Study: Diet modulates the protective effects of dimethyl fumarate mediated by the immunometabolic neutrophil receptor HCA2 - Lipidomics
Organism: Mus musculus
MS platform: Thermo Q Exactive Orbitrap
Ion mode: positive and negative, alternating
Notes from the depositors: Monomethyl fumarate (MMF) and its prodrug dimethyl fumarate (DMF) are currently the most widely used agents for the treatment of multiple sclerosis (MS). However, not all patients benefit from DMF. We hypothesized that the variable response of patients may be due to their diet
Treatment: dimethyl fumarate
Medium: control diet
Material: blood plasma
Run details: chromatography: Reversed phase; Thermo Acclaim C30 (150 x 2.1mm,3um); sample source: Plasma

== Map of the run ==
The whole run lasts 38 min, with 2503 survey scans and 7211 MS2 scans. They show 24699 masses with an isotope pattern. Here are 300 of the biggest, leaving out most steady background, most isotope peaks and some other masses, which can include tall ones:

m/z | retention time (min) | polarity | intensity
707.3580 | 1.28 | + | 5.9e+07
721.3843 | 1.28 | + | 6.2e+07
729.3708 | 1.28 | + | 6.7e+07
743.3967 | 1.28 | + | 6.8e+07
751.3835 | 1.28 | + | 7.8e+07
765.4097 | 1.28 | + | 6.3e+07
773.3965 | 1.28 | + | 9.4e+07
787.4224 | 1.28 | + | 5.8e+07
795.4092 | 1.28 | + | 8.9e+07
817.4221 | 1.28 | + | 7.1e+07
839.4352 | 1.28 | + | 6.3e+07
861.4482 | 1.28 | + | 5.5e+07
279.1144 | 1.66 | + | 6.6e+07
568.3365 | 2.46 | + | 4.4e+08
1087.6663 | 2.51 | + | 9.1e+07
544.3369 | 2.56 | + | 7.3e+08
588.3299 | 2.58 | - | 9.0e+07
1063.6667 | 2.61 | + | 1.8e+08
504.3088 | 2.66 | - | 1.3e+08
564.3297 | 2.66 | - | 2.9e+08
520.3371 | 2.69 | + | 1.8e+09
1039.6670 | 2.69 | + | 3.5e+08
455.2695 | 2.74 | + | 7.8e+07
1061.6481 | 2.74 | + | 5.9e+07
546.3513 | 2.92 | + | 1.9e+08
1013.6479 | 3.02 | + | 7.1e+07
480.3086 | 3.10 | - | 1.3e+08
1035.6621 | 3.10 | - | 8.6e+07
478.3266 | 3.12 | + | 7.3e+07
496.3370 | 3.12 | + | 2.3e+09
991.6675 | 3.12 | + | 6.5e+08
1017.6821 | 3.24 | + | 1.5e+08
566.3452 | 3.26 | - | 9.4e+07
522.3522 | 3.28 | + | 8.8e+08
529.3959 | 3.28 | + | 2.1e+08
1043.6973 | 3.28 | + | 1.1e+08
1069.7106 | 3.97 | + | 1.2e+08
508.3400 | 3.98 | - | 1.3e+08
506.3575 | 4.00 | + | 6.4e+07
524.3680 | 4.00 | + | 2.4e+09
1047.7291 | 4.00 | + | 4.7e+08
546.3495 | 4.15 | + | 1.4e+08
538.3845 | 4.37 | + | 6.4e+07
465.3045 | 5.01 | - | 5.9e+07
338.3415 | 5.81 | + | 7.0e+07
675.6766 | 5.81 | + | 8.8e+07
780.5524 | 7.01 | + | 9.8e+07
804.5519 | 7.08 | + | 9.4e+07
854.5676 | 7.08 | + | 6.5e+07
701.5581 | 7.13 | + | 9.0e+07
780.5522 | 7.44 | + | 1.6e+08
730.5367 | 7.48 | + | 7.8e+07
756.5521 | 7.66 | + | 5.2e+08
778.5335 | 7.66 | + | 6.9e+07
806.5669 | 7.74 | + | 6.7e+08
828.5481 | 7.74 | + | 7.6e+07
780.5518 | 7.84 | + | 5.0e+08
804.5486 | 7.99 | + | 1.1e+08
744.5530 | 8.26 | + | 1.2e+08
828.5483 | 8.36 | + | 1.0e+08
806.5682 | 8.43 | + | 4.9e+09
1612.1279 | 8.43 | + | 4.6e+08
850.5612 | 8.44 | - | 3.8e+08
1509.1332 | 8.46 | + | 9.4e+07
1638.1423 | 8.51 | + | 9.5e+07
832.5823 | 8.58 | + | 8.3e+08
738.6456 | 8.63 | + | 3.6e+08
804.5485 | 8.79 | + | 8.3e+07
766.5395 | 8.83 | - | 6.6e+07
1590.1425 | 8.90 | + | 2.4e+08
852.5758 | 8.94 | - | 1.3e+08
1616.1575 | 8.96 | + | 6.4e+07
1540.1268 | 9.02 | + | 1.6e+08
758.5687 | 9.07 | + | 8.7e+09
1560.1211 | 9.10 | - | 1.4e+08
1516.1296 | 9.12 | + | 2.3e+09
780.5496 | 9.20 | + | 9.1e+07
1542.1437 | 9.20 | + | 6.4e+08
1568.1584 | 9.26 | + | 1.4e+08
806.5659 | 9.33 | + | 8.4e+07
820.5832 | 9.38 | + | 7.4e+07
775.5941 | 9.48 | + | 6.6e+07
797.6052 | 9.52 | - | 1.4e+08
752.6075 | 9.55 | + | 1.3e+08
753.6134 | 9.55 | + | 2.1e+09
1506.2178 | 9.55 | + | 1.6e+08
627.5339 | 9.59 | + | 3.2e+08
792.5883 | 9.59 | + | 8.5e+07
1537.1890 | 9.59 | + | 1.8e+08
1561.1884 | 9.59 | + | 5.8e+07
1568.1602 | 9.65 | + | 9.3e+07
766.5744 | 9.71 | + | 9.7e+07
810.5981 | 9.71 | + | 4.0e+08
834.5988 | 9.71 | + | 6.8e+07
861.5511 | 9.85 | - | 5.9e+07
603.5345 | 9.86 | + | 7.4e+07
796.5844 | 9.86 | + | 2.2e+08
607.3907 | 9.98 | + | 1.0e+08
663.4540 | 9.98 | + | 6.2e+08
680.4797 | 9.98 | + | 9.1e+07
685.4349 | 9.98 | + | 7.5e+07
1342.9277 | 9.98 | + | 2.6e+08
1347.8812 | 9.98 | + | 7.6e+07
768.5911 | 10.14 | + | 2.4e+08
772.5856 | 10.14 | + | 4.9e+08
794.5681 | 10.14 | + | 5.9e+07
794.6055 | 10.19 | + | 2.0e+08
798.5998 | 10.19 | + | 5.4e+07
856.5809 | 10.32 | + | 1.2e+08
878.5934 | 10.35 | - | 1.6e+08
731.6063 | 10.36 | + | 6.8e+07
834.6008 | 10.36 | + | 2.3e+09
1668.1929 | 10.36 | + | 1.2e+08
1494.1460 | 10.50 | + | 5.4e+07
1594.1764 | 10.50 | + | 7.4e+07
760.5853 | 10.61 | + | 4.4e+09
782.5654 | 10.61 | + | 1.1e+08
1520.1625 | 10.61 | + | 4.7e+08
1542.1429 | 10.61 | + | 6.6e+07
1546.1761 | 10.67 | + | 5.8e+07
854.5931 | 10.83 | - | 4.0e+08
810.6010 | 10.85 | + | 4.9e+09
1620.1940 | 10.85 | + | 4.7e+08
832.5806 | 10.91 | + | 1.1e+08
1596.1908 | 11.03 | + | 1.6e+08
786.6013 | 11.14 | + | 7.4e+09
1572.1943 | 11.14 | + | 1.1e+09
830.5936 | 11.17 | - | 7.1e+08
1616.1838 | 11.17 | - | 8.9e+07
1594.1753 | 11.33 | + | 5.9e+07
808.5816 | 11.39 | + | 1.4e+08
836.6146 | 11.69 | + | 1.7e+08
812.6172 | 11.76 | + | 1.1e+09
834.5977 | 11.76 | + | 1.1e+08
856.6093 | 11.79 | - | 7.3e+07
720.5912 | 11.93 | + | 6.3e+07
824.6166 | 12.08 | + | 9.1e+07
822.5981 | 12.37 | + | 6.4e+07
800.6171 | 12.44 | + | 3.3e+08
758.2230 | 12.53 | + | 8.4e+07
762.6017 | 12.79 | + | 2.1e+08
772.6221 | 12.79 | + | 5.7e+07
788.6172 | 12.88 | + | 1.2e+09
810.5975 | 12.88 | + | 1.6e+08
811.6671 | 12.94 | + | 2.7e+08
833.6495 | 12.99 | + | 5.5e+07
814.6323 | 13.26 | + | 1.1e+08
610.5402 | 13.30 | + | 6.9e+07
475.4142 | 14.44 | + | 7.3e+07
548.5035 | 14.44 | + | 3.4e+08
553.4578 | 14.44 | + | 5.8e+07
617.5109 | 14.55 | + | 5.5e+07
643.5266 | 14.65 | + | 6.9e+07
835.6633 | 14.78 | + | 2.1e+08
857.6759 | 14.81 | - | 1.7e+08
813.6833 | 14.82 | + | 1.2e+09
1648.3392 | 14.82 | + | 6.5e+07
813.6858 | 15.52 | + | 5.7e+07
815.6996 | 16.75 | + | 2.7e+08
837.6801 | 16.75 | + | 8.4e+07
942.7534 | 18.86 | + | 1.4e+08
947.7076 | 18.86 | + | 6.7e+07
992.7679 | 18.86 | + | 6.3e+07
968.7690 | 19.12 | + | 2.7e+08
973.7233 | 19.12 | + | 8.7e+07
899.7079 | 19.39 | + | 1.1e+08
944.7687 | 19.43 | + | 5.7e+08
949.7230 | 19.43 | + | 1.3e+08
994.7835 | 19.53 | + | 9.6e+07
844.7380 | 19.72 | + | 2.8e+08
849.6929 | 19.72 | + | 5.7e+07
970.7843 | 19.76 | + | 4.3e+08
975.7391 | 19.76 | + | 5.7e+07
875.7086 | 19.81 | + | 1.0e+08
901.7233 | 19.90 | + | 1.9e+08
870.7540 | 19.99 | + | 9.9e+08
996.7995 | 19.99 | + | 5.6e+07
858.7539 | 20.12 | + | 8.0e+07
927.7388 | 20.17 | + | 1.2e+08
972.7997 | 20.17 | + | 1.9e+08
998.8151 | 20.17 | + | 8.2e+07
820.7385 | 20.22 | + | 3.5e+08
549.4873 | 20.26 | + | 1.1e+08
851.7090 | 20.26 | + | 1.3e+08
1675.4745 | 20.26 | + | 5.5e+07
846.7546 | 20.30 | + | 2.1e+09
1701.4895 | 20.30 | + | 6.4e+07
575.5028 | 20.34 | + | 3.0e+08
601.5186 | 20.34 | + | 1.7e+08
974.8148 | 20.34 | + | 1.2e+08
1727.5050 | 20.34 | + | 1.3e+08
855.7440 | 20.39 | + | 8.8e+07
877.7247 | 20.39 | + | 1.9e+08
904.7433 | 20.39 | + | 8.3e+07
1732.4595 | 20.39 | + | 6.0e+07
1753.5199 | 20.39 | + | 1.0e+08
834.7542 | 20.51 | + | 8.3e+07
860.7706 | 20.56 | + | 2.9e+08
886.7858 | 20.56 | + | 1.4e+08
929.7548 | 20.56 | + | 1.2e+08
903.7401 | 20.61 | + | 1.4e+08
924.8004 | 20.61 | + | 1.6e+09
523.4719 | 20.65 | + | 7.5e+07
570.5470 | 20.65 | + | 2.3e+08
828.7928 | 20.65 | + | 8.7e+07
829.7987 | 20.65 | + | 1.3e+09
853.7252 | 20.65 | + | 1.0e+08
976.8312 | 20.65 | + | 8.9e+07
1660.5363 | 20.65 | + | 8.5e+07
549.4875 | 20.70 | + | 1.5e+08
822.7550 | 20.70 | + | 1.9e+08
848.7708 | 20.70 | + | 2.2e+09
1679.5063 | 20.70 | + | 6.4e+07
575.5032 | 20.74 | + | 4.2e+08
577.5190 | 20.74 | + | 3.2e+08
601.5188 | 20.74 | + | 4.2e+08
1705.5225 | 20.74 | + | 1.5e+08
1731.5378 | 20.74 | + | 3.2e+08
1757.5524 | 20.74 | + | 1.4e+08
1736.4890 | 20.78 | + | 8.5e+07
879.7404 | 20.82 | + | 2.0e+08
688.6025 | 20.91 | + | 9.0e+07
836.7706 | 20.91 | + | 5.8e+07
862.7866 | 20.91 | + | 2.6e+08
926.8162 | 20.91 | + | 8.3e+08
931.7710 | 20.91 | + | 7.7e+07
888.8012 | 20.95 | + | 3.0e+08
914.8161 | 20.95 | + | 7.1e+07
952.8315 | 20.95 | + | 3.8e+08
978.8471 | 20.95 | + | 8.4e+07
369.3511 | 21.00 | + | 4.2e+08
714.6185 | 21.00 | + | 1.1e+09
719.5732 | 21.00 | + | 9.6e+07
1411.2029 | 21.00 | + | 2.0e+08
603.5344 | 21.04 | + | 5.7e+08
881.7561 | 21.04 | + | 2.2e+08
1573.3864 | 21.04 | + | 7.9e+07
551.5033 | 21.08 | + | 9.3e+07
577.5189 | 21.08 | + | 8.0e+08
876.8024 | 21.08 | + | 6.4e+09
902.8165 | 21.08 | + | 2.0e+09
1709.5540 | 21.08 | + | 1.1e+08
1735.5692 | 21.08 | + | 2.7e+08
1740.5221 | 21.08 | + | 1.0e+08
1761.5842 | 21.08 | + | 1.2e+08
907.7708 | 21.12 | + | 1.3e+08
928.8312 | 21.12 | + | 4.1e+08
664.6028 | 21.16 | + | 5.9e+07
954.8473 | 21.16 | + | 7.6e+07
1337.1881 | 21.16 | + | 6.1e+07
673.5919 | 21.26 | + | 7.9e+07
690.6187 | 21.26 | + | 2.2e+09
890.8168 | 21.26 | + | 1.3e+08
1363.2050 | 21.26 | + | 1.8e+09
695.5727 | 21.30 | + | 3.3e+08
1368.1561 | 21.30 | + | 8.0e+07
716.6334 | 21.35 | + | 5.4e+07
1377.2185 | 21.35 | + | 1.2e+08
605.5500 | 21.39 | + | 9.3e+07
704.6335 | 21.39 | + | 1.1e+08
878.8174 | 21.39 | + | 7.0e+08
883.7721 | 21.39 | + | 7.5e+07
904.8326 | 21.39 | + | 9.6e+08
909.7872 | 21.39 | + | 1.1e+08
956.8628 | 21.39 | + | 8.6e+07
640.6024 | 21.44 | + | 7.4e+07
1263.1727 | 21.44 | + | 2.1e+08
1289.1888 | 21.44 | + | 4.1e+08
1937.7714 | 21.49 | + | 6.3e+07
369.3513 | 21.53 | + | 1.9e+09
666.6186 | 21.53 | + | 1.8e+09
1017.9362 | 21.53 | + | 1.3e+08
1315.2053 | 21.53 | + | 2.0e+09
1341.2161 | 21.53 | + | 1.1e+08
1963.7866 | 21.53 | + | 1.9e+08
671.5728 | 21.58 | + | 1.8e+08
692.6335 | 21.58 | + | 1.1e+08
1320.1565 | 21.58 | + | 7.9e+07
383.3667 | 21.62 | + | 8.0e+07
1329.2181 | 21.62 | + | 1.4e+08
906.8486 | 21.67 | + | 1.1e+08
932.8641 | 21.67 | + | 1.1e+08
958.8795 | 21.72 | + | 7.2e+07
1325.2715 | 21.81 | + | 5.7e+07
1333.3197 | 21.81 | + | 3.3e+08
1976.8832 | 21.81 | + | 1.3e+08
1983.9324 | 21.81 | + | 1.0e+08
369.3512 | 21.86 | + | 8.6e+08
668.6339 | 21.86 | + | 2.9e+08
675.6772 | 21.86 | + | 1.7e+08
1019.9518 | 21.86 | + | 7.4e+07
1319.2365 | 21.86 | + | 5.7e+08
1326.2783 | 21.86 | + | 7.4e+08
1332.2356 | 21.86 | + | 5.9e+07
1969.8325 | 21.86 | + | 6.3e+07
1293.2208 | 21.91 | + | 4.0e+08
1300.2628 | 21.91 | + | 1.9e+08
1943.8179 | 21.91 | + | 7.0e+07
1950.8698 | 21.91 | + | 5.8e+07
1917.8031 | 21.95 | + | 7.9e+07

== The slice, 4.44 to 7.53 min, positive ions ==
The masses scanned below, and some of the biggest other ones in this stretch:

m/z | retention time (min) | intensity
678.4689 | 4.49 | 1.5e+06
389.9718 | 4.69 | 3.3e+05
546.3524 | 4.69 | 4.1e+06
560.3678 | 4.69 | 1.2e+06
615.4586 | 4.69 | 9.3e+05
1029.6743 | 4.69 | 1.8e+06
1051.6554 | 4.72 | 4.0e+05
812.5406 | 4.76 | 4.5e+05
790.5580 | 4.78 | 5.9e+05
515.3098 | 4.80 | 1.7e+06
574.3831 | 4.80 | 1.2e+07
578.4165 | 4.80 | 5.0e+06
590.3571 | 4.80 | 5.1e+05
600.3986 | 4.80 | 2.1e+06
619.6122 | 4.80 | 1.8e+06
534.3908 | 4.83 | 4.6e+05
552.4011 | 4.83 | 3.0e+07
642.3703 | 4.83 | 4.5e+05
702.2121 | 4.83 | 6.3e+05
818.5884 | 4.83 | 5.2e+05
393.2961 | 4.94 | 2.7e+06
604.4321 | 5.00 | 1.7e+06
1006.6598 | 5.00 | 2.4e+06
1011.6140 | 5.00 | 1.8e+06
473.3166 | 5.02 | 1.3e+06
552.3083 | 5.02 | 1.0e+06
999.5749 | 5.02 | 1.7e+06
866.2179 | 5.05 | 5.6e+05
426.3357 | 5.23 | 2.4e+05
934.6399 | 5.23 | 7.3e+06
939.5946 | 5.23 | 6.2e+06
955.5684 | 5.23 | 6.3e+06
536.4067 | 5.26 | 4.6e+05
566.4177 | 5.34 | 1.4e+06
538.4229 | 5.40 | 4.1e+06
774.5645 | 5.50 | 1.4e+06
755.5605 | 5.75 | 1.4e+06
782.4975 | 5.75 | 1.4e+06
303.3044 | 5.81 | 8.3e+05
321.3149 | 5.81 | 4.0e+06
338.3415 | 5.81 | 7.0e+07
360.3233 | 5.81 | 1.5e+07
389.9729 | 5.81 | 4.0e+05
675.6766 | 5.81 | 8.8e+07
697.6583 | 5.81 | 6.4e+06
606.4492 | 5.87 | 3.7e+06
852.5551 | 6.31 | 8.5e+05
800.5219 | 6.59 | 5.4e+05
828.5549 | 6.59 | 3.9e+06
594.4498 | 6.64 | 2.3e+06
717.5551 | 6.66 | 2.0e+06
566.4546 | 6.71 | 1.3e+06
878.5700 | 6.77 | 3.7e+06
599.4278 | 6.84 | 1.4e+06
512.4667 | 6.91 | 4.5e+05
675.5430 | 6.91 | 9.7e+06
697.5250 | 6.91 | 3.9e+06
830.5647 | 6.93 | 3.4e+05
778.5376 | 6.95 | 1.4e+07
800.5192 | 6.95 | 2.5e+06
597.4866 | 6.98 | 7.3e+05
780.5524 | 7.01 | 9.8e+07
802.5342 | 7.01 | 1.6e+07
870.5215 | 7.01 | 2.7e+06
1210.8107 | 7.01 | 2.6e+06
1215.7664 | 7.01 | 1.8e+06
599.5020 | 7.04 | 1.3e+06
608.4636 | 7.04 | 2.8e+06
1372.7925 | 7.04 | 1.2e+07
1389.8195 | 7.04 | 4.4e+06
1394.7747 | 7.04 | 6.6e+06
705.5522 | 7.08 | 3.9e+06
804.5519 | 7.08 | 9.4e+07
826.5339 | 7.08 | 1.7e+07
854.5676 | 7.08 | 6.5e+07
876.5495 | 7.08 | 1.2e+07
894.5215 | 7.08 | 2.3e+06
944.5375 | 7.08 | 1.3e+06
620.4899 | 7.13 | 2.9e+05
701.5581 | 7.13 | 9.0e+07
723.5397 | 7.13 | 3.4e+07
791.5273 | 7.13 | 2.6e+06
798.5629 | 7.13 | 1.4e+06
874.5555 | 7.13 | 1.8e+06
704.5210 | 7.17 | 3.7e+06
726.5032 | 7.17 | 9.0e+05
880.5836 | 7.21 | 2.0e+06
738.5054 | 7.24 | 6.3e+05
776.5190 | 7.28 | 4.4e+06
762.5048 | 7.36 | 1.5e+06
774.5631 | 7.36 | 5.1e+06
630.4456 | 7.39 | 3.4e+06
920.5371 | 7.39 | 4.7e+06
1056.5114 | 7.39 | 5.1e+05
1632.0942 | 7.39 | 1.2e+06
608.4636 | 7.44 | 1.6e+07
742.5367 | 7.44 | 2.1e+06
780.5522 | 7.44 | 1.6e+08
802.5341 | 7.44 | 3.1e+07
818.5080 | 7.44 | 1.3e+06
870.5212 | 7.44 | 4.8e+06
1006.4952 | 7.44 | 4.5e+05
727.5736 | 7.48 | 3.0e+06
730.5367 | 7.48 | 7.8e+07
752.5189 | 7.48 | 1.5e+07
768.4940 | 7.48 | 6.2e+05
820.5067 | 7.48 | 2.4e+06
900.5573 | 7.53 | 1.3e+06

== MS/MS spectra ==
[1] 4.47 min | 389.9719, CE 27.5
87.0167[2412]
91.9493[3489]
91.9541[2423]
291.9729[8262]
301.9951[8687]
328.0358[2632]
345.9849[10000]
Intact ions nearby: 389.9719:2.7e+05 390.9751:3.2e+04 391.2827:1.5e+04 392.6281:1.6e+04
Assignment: Likely inorganic or metal-containing ion. Estimated probability 0.80.

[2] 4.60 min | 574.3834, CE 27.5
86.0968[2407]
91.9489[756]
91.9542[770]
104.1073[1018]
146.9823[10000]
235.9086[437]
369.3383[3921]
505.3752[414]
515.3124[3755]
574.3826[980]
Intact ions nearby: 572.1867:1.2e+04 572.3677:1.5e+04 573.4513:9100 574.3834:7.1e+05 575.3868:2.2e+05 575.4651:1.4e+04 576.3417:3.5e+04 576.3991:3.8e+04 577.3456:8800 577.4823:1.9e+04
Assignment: Likely formula C28H58NO7P ([M+Na]+, ion C28H58NNaO7P+). Estimated probability 0.87. Class: Glycerophospholipids.
Structure candidates for C28H58NO7P [M+Na]+, most likely first: 0.25 CC(C)CCCCCCCCCCCCCC(C)CC(=O)OCC(O)COP(=O)([O-])OCC[N+](C)(C)C; 0.08 CCCCCCCCCCCCCCCCOC(C)(C)C(COP(=O)([O-])OCC[N+](C)(C)C)OC(C)=O; 0.67 none of these
Peak assignments: 86.0968 C5H12N+; 104.1073 C5H14NO+; 146.9823 C2H5NaO4P+; 369.3383 C23H45O3+; 515.3124 C25H49NaO7P+ (loss of C3H9N); 574.3826 C28H58NNaO7P+ precursor

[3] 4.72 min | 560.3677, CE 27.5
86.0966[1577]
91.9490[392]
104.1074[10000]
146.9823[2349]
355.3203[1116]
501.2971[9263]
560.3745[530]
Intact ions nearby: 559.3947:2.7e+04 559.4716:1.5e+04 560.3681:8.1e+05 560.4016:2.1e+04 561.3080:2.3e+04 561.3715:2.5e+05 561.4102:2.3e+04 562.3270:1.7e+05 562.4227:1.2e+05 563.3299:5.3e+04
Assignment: Probably LPC 19:0, C27H56NO7P, as [M+Na]+. Estimated probability 0.88.
Peak assignments: 86.0966 C5H12N+; 104.1074 C5H14NO+; 146.9823 C2H5NaO4P+; 355.3203 C22H43O3+; 501.2971 C24H47NaO7P+ (loss of C3H9N); 560.3745 C27H56NNaO7P+ precursor

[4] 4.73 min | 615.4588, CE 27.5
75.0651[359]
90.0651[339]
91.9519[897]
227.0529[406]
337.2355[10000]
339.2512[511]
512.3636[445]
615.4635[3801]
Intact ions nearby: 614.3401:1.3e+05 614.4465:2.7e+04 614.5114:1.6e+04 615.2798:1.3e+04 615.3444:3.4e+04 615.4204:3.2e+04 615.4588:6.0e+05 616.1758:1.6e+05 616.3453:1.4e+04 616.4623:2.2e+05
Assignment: Tentative composition C36H64NaO6+. Estimated probability 0.54.
Peak assignments: 227.0529 C8H12NaO6+; 337.2355 C18H34NaO4+; 339.2512 C18H36NaO4+; 615.4635 C36H64NaO6+ precursor

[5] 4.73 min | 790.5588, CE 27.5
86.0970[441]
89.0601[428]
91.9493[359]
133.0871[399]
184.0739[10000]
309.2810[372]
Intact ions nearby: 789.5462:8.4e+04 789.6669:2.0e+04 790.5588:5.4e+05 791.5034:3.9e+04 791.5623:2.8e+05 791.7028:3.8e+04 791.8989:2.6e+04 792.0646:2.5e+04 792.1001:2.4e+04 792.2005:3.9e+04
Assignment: Tentative composition C42H81NO10P+. Estimated probability 0.81. Class: Glycerophospholipids.
Peak assignments: 86.0970 C5H12N+; 184.0739 C5H15NO4P+

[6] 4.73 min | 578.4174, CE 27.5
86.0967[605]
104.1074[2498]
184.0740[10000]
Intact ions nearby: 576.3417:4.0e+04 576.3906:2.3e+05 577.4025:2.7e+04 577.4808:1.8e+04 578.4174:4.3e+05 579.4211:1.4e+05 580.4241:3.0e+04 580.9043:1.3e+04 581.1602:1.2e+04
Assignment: Fragments are those of a lysophosphatidylcholine. Mass fits LPC 22:1, C30H60NO7P, as [M+H]+.
Peak assignments: 86.0967 C5H12N+; 104.1074 C5H14NO+; 184.0740 C5H15NO4P+

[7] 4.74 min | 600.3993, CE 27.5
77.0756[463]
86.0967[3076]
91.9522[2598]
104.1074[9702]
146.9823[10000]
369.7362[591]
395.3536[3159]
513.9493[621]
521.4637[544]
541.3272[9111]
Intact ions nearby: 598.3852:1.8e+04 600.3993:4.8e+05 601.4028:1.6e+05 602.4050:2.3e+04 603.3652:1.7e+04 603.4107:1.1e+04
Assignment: Appears at about the same time as scan 6, and together they fit one molecule, C30H60NO7P, as [M+H]+ there and [M+Na]+ here. That would make the ion C30H60NNaO7P+.
Peak assignments: 86.0967 C5H12N+; 104.1074 C5H14NO+; 146.9823 C2H5NaO4P+; 541.3272 C27H51NaO7P+ (loss of C3H9N)

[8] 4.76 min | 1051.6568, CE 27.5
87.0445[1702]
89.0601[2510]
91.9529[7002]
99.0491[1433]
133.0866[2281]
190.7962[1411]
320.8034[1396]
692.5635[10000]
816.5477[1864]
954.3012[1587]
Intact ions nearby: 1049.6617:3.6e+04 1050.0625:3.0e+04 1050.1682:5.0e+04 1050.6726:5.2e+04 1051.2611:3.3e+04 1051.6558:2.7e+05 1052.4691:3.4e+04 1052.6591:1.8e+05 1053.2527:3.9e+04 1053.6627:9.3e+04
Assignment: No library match. Formula: undetermined. Small ions: 89.0601 C4H9O2+, 87.0445 C4H7O2+. Possible markers: 89.0601 (polyethylene glycol unit).

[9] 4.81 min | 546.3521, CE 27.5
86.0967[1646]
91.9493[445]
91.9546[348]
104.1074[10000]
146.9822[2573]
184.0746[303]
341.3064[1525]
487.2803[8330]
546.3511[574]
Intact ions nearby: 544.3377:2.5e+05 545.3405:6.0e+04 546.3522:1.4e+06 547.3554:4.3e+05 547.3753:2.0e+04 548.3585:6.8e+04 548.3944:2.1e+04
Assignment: Likely formula C26H54NO7P ([M+Na]+, ion C26H54NNaO7P+). Estimated probability 0.95. Class: Glycerophospholipids.
Peak assignments: 86.0967 C5H12N+; 104.1074 C5H14NO+; 146.9822 C2H5NaO4P+; 341.3064 C21H41O3+; 487.2803 C23H45NaO7P+ (loss of C3H9N); 546.3511 C26H54NNaO7P+ precursor

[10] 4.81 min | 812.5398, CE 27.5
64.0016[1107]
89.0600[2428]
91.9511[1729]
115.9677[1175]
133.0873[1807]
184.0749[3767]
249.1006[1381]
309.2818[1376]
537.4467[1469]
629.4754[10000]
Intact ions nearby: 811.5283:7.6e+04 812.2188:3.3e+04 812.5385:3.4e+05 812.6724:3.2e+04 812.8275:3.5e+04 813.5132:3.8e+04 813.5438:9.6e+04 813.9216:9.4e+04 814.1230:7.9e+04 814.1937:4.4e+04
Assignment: Probably PC 34:2;O2, C42H80NO10P, as [M+Na]+. This ion alone may not settle the call. Estimated probability 0.87.
Peak assignments: 309.2818 C20H37O2+

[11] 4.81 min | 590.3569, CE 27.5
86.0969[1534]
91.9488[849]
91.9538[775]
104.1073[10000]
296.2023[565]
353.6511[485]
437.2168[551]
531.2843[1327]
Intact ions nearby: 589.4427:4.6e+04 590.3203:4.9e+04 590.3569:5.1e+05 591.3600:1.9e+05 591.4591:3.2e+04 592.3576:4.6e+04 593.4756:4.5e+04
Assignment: This mass peaks at the same time as that of scan 2, and the two masses fit one molecule, C28H58NO7P, as [M+Na]+ there and [M+K]+ here. Probably PC O-20:0, C28H58NO7P, as [M+K]+. This ion alone may not settle the call. Estimated probability 0.77.
Peak assignments: 86.0969 C5H12N+; 104.1073 C5H14NO+; 296.2023 C20H26NO+; 531.2843 C25H49KO7P+ (loss of C3H9N)

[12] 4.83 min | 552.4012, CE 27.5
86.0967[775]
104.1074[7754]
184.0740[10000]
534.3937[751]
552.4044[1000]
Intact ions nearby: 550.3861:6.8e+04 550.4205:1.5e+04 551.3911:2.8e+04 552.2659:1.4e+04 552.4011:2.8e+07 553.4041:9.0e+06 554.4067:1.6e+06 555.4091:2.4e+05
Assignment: Comes out with scan 11, and together they fit one molecule, C28H58NO7P, as [M+K]+ there and [M+H]+ here. Lipid: LPC 20:0 (C28H58NO7P, [M+H]+). The spectrum gives chain length, not branching or attachment site.
Peak assignments: 86.0967 C5H12N+; 104.1074 C5H14NO+; 184.0740 C5H15NO4P+; 534.3937 C28H57NO6P+ (loss of H2O); 552.4044 C28H59NO7P+ precursor

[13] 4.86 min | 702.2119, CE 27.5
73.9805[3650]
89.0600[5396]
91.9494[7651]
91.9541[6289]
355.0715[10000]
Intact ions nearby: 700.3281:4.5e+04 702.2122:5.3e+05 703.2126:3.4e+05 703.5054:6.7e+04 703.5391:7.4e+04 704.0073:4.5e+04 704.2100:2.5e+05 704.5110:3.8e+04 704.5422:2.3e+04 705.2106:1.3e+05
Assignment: Likely siloxane background ion. This scan alone may not settle the call. Estimated probability 0.93.

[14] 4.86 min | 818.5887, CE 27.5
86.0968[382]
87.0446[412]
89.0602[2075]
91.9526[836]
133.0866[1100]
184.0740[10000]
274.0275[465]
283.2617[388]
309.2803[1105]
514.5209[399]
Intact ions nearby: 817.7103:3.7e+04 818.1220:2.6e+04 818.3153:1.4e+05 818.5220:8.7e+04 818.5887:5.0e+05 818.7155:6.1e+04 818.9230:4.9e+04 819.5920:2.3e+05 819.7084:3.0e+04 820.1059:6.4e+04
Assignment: Probably PC 36:2;O2, C44H84NO10P, as [M+H]+. Estimated probability 0.76.
Peak assignments: 87.0446 C4H7O2+; 184.0740 C5H15NO4P+; 309.2803 C20H37O2+

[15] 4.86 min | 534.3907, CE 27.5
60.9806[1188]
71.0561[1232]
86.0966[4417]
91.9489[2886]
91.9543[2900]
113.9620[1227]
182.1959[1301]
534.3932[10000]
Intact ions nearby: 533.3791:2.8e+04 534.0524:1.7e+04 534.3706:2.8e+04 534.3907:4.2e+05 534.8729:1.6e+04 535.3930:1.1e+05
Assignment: Tentative composition C28H57NO6P+. This ion alone may not settle the call.

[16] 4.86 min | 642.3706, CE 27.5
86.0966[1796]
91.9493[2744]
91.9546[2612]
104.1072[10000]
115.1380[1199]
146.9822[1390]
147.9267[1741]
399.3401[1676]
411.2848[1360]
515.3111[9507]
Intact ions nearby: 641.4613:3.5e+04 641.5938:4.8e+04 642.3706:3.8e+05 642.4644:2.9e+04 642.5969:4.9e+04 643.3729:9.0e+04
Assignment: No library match. Formula: undetermined. Small ions: 104.1072 C5H14NO+, 86.0966 C5H12N+. Possible markers: 104.1072 (choline), 86.0966 (leucine or isoleucine immonium).

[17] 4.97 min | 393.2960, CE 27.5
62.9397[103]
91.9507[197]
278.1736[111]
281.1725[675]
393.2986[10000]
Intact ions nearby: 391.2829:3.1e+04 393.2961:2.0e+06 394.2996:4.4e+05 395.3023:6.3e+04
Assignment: Tentative composition C22H42NaO4+. Estimated probability 0.52.
Structure candidates for C22H42O4 [M+Na]+, most likely first: 0.41 Di(2-ethylhexyl) adipate, CCCCC(CC)COC(=O)CCCCC(=O)OCC(CC)CCCC; 0.59 none of these
Peak assignments: 281.1725 C14H26NaO4+; 393.2986 C22H42NaO4+ precursor

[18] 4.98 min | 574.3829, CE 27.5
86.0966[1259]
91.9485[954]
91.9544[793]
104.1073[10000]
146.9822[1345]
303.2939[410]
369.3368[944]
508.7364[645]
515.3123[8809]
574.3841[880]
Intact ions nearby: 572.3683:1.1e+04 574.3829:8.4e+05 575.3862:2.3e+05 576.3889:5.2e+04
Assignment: Comes out with scan 11, and together they fit one molecule, C28H58NO7P, as [M+K]+ there and [M+Na]+ here. The ion is then C28H58NNaO7P+.
Peak assignments: 86.0966 C5H12N+; 104.1073 C5H14NO+; 146.9822 C2H5NaO4P+; 369.3368 C23H45O3+; 515.3123 C25H49NaO7P+ (loss of C3H9N); 574.3841 C28H58NNaO7P+ precursor

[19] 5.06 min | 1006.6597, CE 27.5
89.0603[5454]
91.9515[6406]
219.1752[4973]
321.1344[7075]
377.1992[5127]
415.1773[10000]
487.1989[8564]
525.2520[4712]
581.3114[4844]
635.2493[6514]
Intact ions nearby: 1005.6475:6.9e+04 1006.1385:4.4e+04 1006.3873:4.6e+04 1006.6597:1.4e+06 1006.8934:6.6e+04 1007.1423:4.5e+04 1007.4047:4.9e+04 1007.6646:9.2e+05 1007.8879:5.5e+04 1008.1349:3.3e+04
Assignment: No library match. Formula: undetermined. Small ions: 89.0603 C4H9O2+. Possible markers: 89.0603 (polyethylene glycol unit).

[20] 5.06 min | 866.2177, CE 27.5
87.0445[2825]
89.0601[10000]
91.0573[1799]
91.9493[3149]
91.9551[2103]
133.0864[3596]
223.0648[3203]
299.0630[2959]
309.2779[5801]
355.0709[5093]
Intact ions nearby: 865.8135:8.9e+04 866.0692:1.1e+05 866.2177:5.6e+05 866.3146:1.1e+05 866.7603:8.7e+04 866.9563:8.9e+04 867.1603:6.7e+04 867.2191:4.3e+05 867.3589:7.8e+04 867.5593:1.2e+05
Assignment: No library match. Formula: undetermined. Small ions: 89.0601 C4H9O2+, 87.0445 C4H7O2+. Possible markers: 89.0601 (polyethylene glycol unit).

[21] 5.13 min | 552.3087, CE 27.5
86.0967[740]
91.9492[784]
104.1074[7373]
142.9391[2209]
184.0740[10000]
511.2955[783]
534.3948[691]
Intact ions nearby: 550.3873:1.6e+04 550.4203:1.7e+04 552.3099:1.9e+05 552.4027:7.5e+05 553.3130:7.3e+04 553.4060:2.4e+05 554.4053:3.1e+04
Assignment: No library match. Formula: undetermined. Small ions: 104.1074 C5H14NO+, 86.0967 C5H12N+. Possible markers: 104.1074 (choline). The spectrum may be mixed.

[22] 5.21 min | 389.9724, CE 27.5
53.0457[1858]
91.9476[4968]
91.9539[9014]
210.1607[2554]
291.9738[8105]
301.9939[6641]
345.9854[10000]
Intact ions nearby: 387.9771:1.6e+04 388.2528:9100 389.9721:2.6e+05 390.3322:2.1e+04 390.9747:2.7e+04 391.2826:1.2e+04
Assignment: Likely inorganic or metal-containing ion. Estimated probability 0.80.

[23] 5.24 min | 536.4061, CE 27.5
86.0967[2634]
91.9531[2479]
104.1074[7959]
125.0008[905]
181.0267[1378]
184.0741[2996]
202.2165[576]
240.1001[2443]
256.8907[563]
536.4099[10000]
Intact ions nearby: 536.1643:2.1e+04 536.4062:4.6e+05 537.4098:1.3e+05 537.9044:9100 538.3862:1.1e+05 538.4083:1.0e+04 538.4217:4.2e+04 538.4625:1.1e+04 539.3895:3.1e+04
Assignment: A weak lead: LPC O-20:1, C28H58NO6P, [M+H]+. Estimated probability 0.55.
Peak assignments: 86.0967 C5H12N+; 104.1074 C5H14NO+; 125.0008 C2H6O4P+; 181.0267 C5H10O5P+; 184.0741 C5H15NO4P+; 202.2165 C12H28NO+; 240.1001 C8H19NO5P+; 536.4099 C28H59NO6P+ precursor

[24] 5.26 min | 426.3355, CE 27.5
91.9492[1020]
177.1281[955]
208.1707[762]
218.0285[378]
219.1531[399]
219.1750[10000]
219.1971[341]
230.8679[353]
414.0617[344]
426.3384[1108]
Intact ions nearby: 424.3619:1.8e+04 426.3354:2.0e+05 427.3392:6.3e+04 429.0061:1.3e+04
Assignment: Ion formula C28H44NO2+; adduct and structure open. Estimated probability 0.99. Class: Benzene and substituted derivatives.
Peak assignments: 177.1281 C12H17O+; 208.1707 C13H22NO+; 219.1750 C15H23O+; 426.3384 C28H44NO2+ precursor

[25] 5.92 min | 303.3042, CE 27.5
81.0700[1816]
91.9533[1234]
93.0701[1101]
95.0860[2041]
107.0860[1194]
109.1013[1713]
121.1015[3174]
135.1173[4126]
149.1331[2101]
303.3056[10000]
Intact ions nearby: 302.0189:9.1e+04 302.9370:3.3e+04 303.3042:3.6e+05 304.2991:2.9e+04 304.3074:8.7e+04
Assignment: Ion formula C22H39+; adduct and structure open. Estimated probability 0.98.
Structure candidates for C22H40O [M+H-H2O]+, most likely first: 0.05 2-ethyl-3-[(2Z,5Z)-octadeca-2,5-dienyl]oxirane, CCCCCCCCCCCCC=CCC=CCC1OC1CC; 0.03 CCC=CCC=CCC=CC(O)CCCCCCCCCCC (in silico); 0.03 2-dodecyl-3-[(2Z,5Z)-octa-2,5-dienyl]oxirane, CCC=CCC=CCC1OC1CCCCCCCCCCCC; 0.89 none of these
Peak assignments: 81.0700 C6H9+; 93.0701 C7H9+; 95.0860 C7H11+; 107.0860 C8H11+; 109.1013 C8H13+; 121.1015 C9H13+; 135.1173 C10H15+; 149.1331 C11H17+; 303.3056 C22H39+ precursor

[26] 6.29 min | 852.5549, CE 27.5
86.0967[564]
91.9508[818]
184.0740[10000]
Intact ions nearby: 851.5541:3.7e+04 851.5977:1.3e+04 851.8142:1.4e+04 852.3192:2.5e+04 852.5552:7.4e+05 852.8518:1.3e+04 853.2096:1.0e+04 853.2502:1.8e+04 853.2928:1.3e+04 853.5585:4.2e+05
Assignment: phosphatidylcholine; PC 42:11; C50H78NO8P; [M+H]+. Sum composition; the individual chains are not resolved.
Peak assignments: 86.0967 C5H12N+; 184.0740 C5H15NO4P+

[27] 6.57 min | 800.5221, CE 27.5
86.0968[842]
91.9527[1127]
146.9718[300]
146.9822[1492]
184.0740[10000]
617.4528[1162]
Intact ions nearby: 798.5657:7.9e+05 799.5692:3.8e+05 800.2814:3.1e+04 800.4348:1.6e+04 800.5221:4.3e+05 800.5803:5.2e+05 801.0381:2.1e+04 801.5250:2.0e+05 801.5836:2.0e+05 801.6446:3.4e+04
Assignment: Tentative composition C44H76NNaO8P+. Estimated probability 0.81. Class: Glycerophospholipids. The spectrum may be mixed.
Peak assignments: 86.0968 C5H12N+; 146.9822 C2H5NaO4P+

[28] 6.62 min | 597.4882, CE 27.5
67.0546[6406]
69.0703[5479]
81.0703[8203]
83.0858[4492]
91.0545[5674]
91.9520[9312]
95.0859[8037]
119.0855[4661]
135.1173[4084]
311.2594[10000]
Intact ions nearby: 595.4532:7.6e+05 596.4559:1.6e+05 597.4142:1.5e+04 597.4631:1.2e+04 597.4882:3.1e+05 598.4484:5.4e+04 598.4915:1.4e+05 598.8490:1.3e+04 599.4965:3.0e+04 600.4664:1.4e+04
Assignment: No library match. Formula: undetermined. Small ions: 135.1173 C10H15+, 119.0855 C9H11+, 95.0859 C7H11+, 91.0545 C7H7+, 83.0858 C6H11+, 81.0703 C6H9+, 69.0703 C5H9+, 67.0546 C5H7+. Possible markers: 91.0545 (benzyl or tropylium).

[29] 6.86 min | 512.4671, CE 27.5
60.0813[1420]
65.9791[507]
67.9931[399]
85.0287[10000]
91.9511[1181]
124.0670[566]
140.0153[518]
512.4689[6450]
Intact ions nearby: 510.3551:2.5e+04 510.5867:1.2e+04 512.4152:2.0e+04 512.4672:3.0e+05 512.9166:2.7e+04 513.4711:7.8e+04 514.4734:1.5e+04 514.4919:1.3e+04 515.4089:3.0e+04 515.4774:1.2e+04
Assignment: Ion formula C31H62NO4+; adduct and structure open. Estimated probability 1.00. Class: Fatty Acyls.
Peak assignments: 60.0813 C3H10N+; 85.0287 C4H5O2+; 512.4689 C31H62NO4+ precursor

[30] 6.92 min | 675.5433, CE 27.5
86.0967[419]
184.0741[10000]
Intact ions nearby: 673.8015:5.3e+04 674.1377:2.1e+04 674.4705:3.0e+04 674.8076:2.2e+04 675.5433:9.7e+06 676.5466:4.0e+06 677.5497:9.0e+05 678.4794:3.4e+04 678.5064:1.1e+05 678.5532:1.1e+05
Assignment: Likely formula C37H75N2O6P ([M+H]+, ion C37H76N2O6P+). Estimated probability 0.95.
Peak assignments: 86.0967 C5H12N+; 184.0741 C5H15NO4P+

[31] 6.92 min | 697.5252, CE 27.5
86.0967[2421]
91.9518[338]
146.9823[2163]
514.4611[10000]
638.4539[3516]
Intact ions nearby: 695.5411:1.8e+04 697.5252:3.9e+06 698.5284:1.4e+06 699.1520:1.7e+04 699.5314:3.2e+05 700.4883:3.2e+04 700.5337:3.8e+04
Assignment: Elutes with scan 30, and the two masses fit one molecule, C37H75N2O6P, as [M+H]+ there and [M+Na]+ here. Lipid SM 32:1;O2 (C37H75N2O6P, [M+Na]+); chains and positions are not fixed. Estimated probability 0.96.
Peak assignments: 86.0967 C5H12N+; 146.9823 C2H5NaO4P+; 638.4539 C34H66NNaO6P+ (loss of C3H9N)

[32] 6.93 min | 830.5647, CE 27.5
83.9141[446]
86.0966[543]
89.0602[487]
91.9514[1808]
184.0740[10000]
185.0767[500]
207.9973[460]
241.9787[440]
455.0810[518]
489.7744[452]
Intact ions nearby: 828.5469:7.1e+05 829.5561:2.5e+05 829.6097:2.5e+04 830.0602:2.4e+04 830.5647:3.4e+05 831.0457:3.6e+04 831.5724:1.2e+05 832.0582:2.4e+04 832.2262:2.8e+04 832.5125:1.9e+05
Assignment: Fragments are those of a phosphatidylcholine. Mass fits PC 40:8, C48H80NO8P, as [M+H]+. Only the total of carbons and double bonds is known.
Peak assignments: 86.0966 C5H12N+; 184.0740 C5H15NO4P+

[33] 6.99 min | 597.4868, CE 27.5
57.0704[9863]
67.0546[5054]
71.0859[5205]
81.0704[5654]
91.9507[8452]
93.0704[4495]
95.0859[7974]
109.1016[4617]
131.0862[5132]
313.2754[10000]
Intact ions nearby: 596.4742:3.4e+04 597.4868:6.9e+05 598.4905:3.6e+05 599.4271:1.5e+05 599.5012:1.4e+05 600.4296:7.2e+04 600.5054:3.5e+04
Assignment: Ion formula C39H65O4+; adduct and structure open. Estimated probability 0.93.
Peak assignments: 57.0704 C4H9+; 67.0546 C5H7+; 71.0859 C5H11+; 81.0704 C6H9+; 93.0704 C7H9+; 95.0859 C7H11+; 109.1016 C8H13+; 131.0862 C10H11+; 313.2754 C19H37O3+

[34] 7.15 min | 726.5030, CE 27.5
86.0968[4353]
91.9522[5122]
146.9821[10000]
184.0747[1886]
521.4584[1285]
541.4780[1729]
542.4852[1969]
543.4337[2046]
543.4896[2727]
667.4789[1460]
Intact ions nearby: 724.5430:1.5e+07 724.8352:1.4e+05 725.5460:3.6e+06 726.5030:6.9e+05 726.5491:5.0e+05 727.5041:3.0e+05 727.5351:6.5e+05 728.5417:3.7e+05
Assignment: Likely formula C38H74NO8P ([M+Na]+, ion C38H74NNaO8P+). Estimated probability 0.96. Class: Glycerophospholipids.
Peak assignments: 86.0968 C5H12N+; 146.9821 C2H5NaO4P+; 543.4896 C33H68O3P+

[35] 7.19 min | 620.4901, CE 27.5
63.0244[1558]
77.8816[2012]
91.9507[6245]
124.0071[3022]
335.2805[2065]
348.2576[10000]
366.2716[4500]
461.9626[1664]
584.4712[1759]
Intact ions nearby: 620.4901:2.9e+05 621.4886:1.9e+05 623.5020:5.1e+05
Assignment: Likely formula C34H69NO6S ([M+H]+, ion C34H70NO6S+). Estimated probability 0.91. Class: Fatty Acyls. This scan alone may not settle the call.
Structure candidates for C34H69NO6S [M+H]+, most likely first: 0.18 CCCCCCCCCCCCCCCC(O)C(CS(=O)(=O)O)NC(=O)C(O)CCCCCCCCCCCCCC; 0.04 CC(C)CCCCCCCCCCCCC(O)C(CS(=O)(=O)O)NC(=O)C(O)CCCCCCCCCCCC(C)C (in silico); 0.78 none of these
Peak assignments: 63.0244 C5H3+; 124.0071 C2H6NO3S+; 335.2805 C18H39O5+; 348.2576 C18H38NO3S+; 584.4712 C34H66NO4S+ (loss of 2 H2O)

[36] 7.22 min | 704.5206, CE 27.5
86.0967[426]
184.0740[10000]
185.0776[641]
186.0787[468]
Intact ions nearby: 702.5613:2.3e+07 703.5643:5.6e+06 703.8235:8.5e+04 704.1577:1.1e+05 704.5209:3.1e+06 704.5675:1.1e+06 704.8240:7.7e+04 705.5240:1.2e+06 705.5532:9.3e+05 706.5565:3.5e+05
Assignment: Comes out with scan 34, and together they fit one molecule, C38H74NO8P, as [M+Na]+ there and [M+H]+ here. PC 30:1, C38H74NO8P, [M+H]+; phosphatidylcholine by its class-specific fragments. Only the total of carbons and double bonds is known.
Peak assignments: 86.0967 C5H12N+; 184.0740 C5H15NO4P+

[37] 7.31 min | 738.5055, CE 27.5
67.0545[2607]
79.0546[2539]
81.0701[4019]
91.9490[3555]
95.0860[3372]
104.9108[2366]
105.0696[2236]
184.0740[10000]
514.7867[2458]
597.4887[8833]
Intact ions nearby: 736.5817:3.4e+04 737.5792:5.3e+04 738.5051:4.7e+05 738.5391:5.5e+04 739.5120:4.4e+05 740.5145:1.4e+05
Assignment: Ion formula C41H73NO8P+; adduct and structure open. Estimated probability 1.00. Class: Glycerophospholipids.
Peak assignments: 67.0545 C5H7+; 79.0546 C6H7+; 81.0701 C6H9+; 95.0860 C7H11+; 105.0696 C8H9+; 184.0740 C5H15NO4P+; 597.4887 C39H65O4+

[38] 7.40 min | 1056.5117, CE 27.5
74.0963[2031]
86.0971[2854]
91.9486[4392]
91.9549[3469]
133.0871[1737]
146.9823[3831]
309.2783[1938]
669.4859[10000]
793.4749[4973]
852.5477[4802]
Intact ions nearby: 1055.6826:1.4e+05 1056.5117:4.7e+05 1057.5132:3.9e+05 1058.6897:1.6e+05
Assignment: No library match. Formula: undetermined. Small ions: 133.0871 C6H13O3+, 86.0971 C5H12N+, 74.0963 C4H12N+. Possible markers: 133.0871 (polyethylene glycol unit), 86.0971 (leucine or isoleucine immonium).

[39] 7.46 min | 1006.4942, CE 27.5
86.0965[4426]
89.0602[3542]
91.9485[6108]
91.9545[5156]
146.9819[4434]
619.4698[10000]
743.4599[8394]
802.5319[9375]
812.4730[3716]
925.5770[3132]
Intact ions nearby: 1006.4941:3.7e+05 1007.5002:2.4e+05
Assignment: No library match. Formula: undetermined. Small ions: 89.0602 C4H9O2+, 86.0965 C5H12N+. Possible markers: 89.0602 (polyethylene glycol unit), 86.0965 (leucine or isoleucine immonium).

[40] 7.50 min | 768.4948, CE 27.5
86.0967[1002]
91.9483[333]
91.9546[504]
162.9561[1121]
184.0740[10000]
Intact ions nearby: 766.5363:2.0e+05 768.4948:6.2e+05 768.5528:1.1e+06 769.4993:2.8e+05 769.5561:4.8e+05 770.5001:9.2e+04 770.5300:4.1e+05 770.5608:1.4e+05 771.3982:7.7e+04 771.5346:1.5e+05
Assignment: Likely formula C40H76NO8P ([M+K]+, ion C40H76KNO8P+). Estimated probability 0.71. Class: Glycerophospholipids. This ion alone may not settle the call. The spectrum may be mixed.
Peak assignments: 86.0967 C5H12N+; 162.9561 C2H5KO4P+

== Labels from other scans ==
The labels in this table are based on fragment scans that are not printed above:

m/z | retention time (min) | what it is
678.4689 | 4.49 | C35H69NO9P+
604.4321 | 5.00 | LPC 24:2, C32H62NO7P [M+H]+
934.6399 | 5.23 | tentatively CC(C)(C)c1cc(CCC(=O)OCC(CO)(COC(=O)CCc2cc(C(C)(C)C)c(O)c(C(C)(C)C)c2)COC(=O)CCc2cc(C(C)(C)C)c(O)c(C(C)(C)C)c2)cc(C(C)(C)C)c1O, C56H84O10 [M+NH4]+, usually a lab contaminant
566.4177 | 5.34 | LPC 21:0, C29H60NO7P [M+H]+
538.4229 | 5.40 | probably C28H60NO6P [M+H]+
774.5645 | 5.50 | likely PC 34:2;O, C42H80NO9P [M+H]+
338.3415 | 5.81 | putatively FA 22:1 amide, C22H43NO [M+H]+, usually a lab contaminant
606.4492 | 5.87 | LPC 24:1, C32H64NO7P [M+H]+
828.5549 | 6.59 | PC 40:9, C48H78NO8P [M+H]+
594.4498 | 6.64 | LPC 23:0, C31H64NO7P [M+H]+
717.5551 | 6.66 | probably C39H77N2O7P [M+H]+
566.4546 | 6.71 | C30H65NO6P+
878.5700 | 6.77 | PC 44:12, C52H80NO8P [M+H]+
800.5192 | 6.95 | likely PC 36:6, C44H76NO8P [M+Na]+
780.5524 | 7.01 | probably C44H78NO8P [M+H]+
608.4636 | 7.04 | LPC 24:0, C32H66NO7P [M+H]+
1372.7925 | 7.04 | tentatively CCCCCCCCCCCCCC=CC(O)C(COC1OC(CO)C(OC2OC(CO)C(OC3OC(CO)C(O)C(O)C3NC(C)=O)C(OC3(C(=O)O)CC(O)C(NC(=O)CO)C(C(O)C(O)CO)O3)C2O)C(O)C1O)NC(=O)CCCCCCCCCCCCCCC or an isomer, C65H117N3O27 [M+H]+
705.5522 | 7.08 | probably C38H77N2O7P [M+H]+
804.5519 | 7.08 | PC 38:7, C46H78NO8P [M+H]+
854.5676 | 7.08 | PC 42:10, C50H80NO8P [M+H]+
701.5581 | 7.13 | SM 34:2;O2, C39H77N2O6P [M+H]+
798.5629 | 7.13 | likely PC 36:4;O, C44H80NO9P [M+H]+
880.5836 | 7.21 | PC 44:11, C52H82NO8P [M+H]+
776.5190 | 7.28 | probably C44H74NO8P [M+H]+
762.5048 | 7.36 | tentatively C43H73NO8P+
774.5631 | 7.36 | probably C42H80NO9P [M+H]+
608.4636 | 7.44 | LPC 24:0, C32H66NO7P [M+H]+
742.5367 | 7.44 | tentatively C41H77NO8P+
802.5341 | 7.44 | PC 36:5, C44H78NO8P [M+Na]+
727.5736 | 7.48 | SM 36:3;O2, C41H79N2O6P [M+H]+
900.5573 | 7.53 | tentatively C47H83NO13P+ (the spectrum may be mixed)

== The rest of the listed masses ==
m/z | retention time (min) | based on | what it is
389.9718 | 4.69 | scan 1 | probably an inorganic or metal-containing ion
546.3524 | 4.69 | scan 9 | probably C26H54NO7P [M+Na]+
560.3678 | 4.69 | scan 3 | likely LPC 19:0, C27H56NO7P [M+Na]+
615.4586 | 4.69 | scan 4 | tentatively C36H64NaO6+
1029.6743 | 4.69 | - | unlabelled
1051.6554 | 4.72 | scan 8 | unlabelled
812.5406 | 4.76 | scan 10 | likely PC 34:2;O2, C42H80NO10P [M+Na]+
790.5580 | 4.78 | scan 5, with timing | probably [M+H]+ of the molecule that gives 812.5406 (likely PC 34:2;O2)
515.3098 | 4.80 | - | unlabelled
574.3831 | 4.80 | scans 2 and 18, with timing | probably [M+Na]+ of the molecule that gives 552.4011 (LPC 20:0)
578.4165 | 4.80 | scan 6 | LPC 22:1, C30H60NO7P [M+H]+
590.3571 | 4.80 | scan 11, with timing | probably [M+K]+ of the molecule that gives 552.4011 (LPC 20:0)
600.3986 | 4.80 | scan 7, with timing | probably [M+Na]+ of the molecule that gives 578.4165 (LPC 22:1)
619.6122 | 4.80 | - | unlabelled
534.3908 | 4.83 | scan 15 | tentatively C28H57NO6P+
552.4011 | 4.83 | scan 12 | LPC 20:0, C28H58NO7P [M+H]+
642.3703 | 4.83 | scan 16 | unlabelled
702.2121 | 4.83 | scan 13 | probably a siloxane background ion
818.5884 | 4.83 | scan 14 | likely PC 36:2;O2, C44H84NO10P [M+H]+
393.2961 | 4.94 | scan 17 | tentatively C22H42NaO4+
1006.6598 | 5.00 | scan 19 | unlabelled
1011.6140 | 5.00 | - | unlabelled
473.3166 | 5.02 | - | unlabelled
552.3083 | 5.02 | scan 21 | unlabelled
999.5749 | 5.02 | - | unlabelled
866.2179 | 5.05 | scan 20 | unlabelled
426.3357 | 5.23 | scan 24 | C28H44NO2+
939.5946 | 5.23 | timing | probably [M+Na]+ of the molecule that gives 934.6399 (C56H84O10), usually a lab contaminant
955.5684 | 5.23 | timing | probably [M+K]+ of the molecule that gives 934.6399 (C56H84O10), usually a lab contaminant
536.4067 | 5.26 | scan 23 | tentatively LPC O-20:1, C28H58NO6P [M+H]+
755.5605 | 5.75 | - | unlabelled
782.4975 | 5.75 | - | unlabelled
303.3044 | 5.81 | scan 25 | C22H39+
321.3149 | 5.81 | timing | probably [M+H-NH3]+ of the molecule that gives 338.3415 (putatively FA 22:1 amide), usually a lab contaminant
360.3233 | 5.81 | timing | probably [M+Na]+ of the molecule that gives 338.3415 (putatively FA 22:1 amide), usually a lab contaminant
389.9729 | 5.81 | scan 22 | probably an inorganic or metal-containing ion
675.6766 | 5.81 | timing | probably [2M+H]+ of the molecule that gives 338.3415 (putatively FA 22:1 amide), usually a lab contaminant
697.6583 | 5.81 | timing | probably [2M+Na]+ of the molecule that gives 338.3415 (putatively FA 22:1 amide), usually a lab contaminant
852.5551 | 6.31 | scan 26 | PC 42:11, C50H78NO8P [M+H]+
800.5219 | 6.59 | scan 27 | tentatively C44H76NNaO8P+ (the spectrum may be mixed)
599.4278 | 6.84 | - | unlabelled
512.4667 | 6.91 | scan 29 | C31H62NO4+
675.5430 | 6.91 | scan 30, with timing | probably [M+H]+ of the molecule that gives 697.5250 (SM 32:1;O2)
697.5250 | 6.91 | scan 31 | SM 32:1;O2, C37H75N2O6P [M+Na]+
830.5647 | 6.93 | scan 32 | PC 40:8, C48H80NO8P [M+H]+
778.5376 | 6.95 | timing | probably [M+H]+ of the molecule that gives 800.5192 (likely PC 36:6)
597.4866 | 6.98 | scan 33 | C39H65O4+
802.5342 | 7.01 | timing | probably [M+Na]+ of the molecule that gives 780.5524 (C44H78NO8P)
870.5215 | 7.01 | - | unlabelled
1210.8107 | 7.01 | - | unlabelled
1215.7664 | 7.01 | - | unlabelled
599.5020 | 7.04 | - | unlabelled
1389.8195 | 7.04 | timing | probably [M+NH4]+ of the molecule that gives 1372.7925 (C65H117N3O27)
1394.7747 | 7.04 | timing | probably [M+Na]+ of the molecule that gives 1372.7925 (C65H117N3O27)
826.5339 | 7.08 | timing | probably [M+Na]+ of the molecule that gives 804.5519 (PC 38:7)
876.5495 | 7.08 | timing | probably [M+Na]+ of the molecule that gives 854.5676 (PC 42:10)
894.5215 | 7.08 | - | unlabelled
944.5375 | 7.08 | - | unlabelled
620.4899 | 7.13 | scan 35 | probably C34H69NO6S [M+H]+
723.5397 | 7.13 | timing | probably [M+Na]+ of the molecule that gives 701.5581 (SM 34:2;O2)
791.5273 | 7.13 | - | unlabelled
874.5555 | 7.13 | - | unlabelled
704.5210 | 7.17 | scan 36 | PC 30:1, C38H74NO8P [M+H]+
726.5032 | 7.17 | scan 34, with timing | probably [M+Na]+ of the molecule that gives 704.5210 (PC 30:1)
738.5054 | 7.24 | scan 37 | C41H73NO8P+
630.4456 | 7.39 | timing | probably [M+Na]+ of the molecule that gives 608.4636 (LPC 24:0)
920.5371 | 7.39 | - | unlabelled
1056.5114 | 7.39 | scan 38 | unlabelled
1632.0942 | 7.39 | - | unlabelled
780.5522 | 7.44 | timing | probably [M+H]+ of the molecule that gives 802.5341 (PC 36:5)
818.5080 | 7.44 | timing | probably [M+K]+ of the molecule that gives 802.5341 (PC 36:5)
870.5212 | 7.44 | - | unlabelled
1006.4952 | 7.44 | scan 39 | unlabelled
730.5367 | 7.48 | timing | probably [M+H]+ of the molecule that gives 768.4940 (C40H76NO8P)
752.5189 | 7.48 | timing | probably [M+Na]+ of the molecule that gives 768.4940 (C40H76NO8P)
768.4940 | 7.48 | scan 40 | probably C40H76NO8P [M+K]+ (the spectrum may be mixed)
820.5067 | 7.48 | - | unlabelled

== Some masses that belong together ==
- At 4.76 min, 2 masses probably come from one molecule, likely PC 34:2;O2 (C42H80NO10P): 812.5406 [M+Na]+ and 790.5580 [M+H]+.
- At 4.80 min, 2 masses probably come from one molecule, LPC 22:1 (C30H60NO7P): 578.4165 [M+H]+ and 600.3986 [M+Na]+.
- At 4.83 min, 3 masses probably come from one molecule, LPC 20:0 (C28H58NO7P): 552.4011 [M+H]+, 574.3831 [M+Na]+ and 590.3571 [M+K]+.
- At 5.23 min, 3 masses probably come from one molecule, tentatively CC(C)(C)c1cc(CCC(=O)OCC(CO)(COC(=O)CCc2cc(C(C)(C)C)c(O)c(C(C)(C)C)c2)COC(=O)CCc2cc(C(C)(C)C)c(O)c(C(C)(C)C)c2)cc(C(C)(C)C)c1O (C56H84O10), usually a lab contaminant: 934.6399 [M+NH4]+, 939.5946 [M+Na]+ and 955.5684 [M+K]+.
- At 5.81 min, 5 masses probably come from one molecule, putatively FA 22:1 amide (C22H43NO), usually a lab contaminant: 338.3415 [M+H]+, 360.3233 [M+Na]+, 675.6766 [2M+H]+, 697.6583 [2M+Na]+ and 321.3149 [M+H-NH3]+.
- At 6.91 min, 2 masses probably come from one molecule, SM 32:1;O2 (C37H75N2O6P): 697.5250 [M+Na]+ and 675.5430 [M+H]+.
- At 6.95 min, 2 masses probably come from one molecule, likely PC 36:6 (C44H76NO8P): 800.5192 [M+Na]+ and 778.5376 [M+H]+.
- At 7.01 min, 2 masses probably come from one molecule, C44H78NO8P: 780.5524 [M+H]+ and 802.5342 [M+Na]+.
- At 7.04 min, 3 masses probably come from one molecule, tentatively CCCCCCCCCCCCCC=CC(O)C(COC1OC(CO)C(OC2OC(CO)C(OC3OC(CO)C(O)C(O)C3NC(C)=O)C(OC3(C(=O)O)CC(O)C(NC(=O)CO)C(C(O)C(O)CO)O3)C2O)C(O)C1O)NC(=O)CCCCCCCCCCCCCCC or an isomer (C65H117N3O27): 1372.7925 [M+H]+, 1394.7747 [M+Na]+ and 1389.8195 [M+NH4]+.
- At 7.08 min, 2 masses probably come from one molecule, PC 38:7 (C46H78NO8P): 804.5519 [M+H]+ and 826.5339 [M+Na]+.
- At 7.08 min, 2 masses probably come from one molecule, PC 42:10 (C50H80NO8P): 854.5676 [M+H]+ and 876.5495 [M+Na]+.
- At 7.13 min, 2 masses probably come from one molecule, SM 34:2;O2 (C39H77N2O6P): 701.5581 [M+H]+ and 723.5397 [M+Na]+.
- At 7.17 min, 2 masses probably come from one molecule, PC 30:1 (C38H74NO8P): 704.5210 [M+H]+ and 726.5032 [M+Na]+.
- At 7.44 min, 3 masses probably come from one molecule, PC 36:5 (C44H78NO8P): 802.5341 [M+Na]+, 780.5522 [M+H]+ and 818.5080 [M+K]+.
- At 7.44 min, 2 masses probably come from one molecule, LPC 24:0 (C32H66NO7P): 608.4636 [M+H]+ and 630.4456 [M+Na]+.
- At 7.48 min, 3 masses probably come from one molecule, C40H76NO8P: 768.4940 [M+K]+, 730.5367 [M+H]+ and 752.5189 [M+Na]+.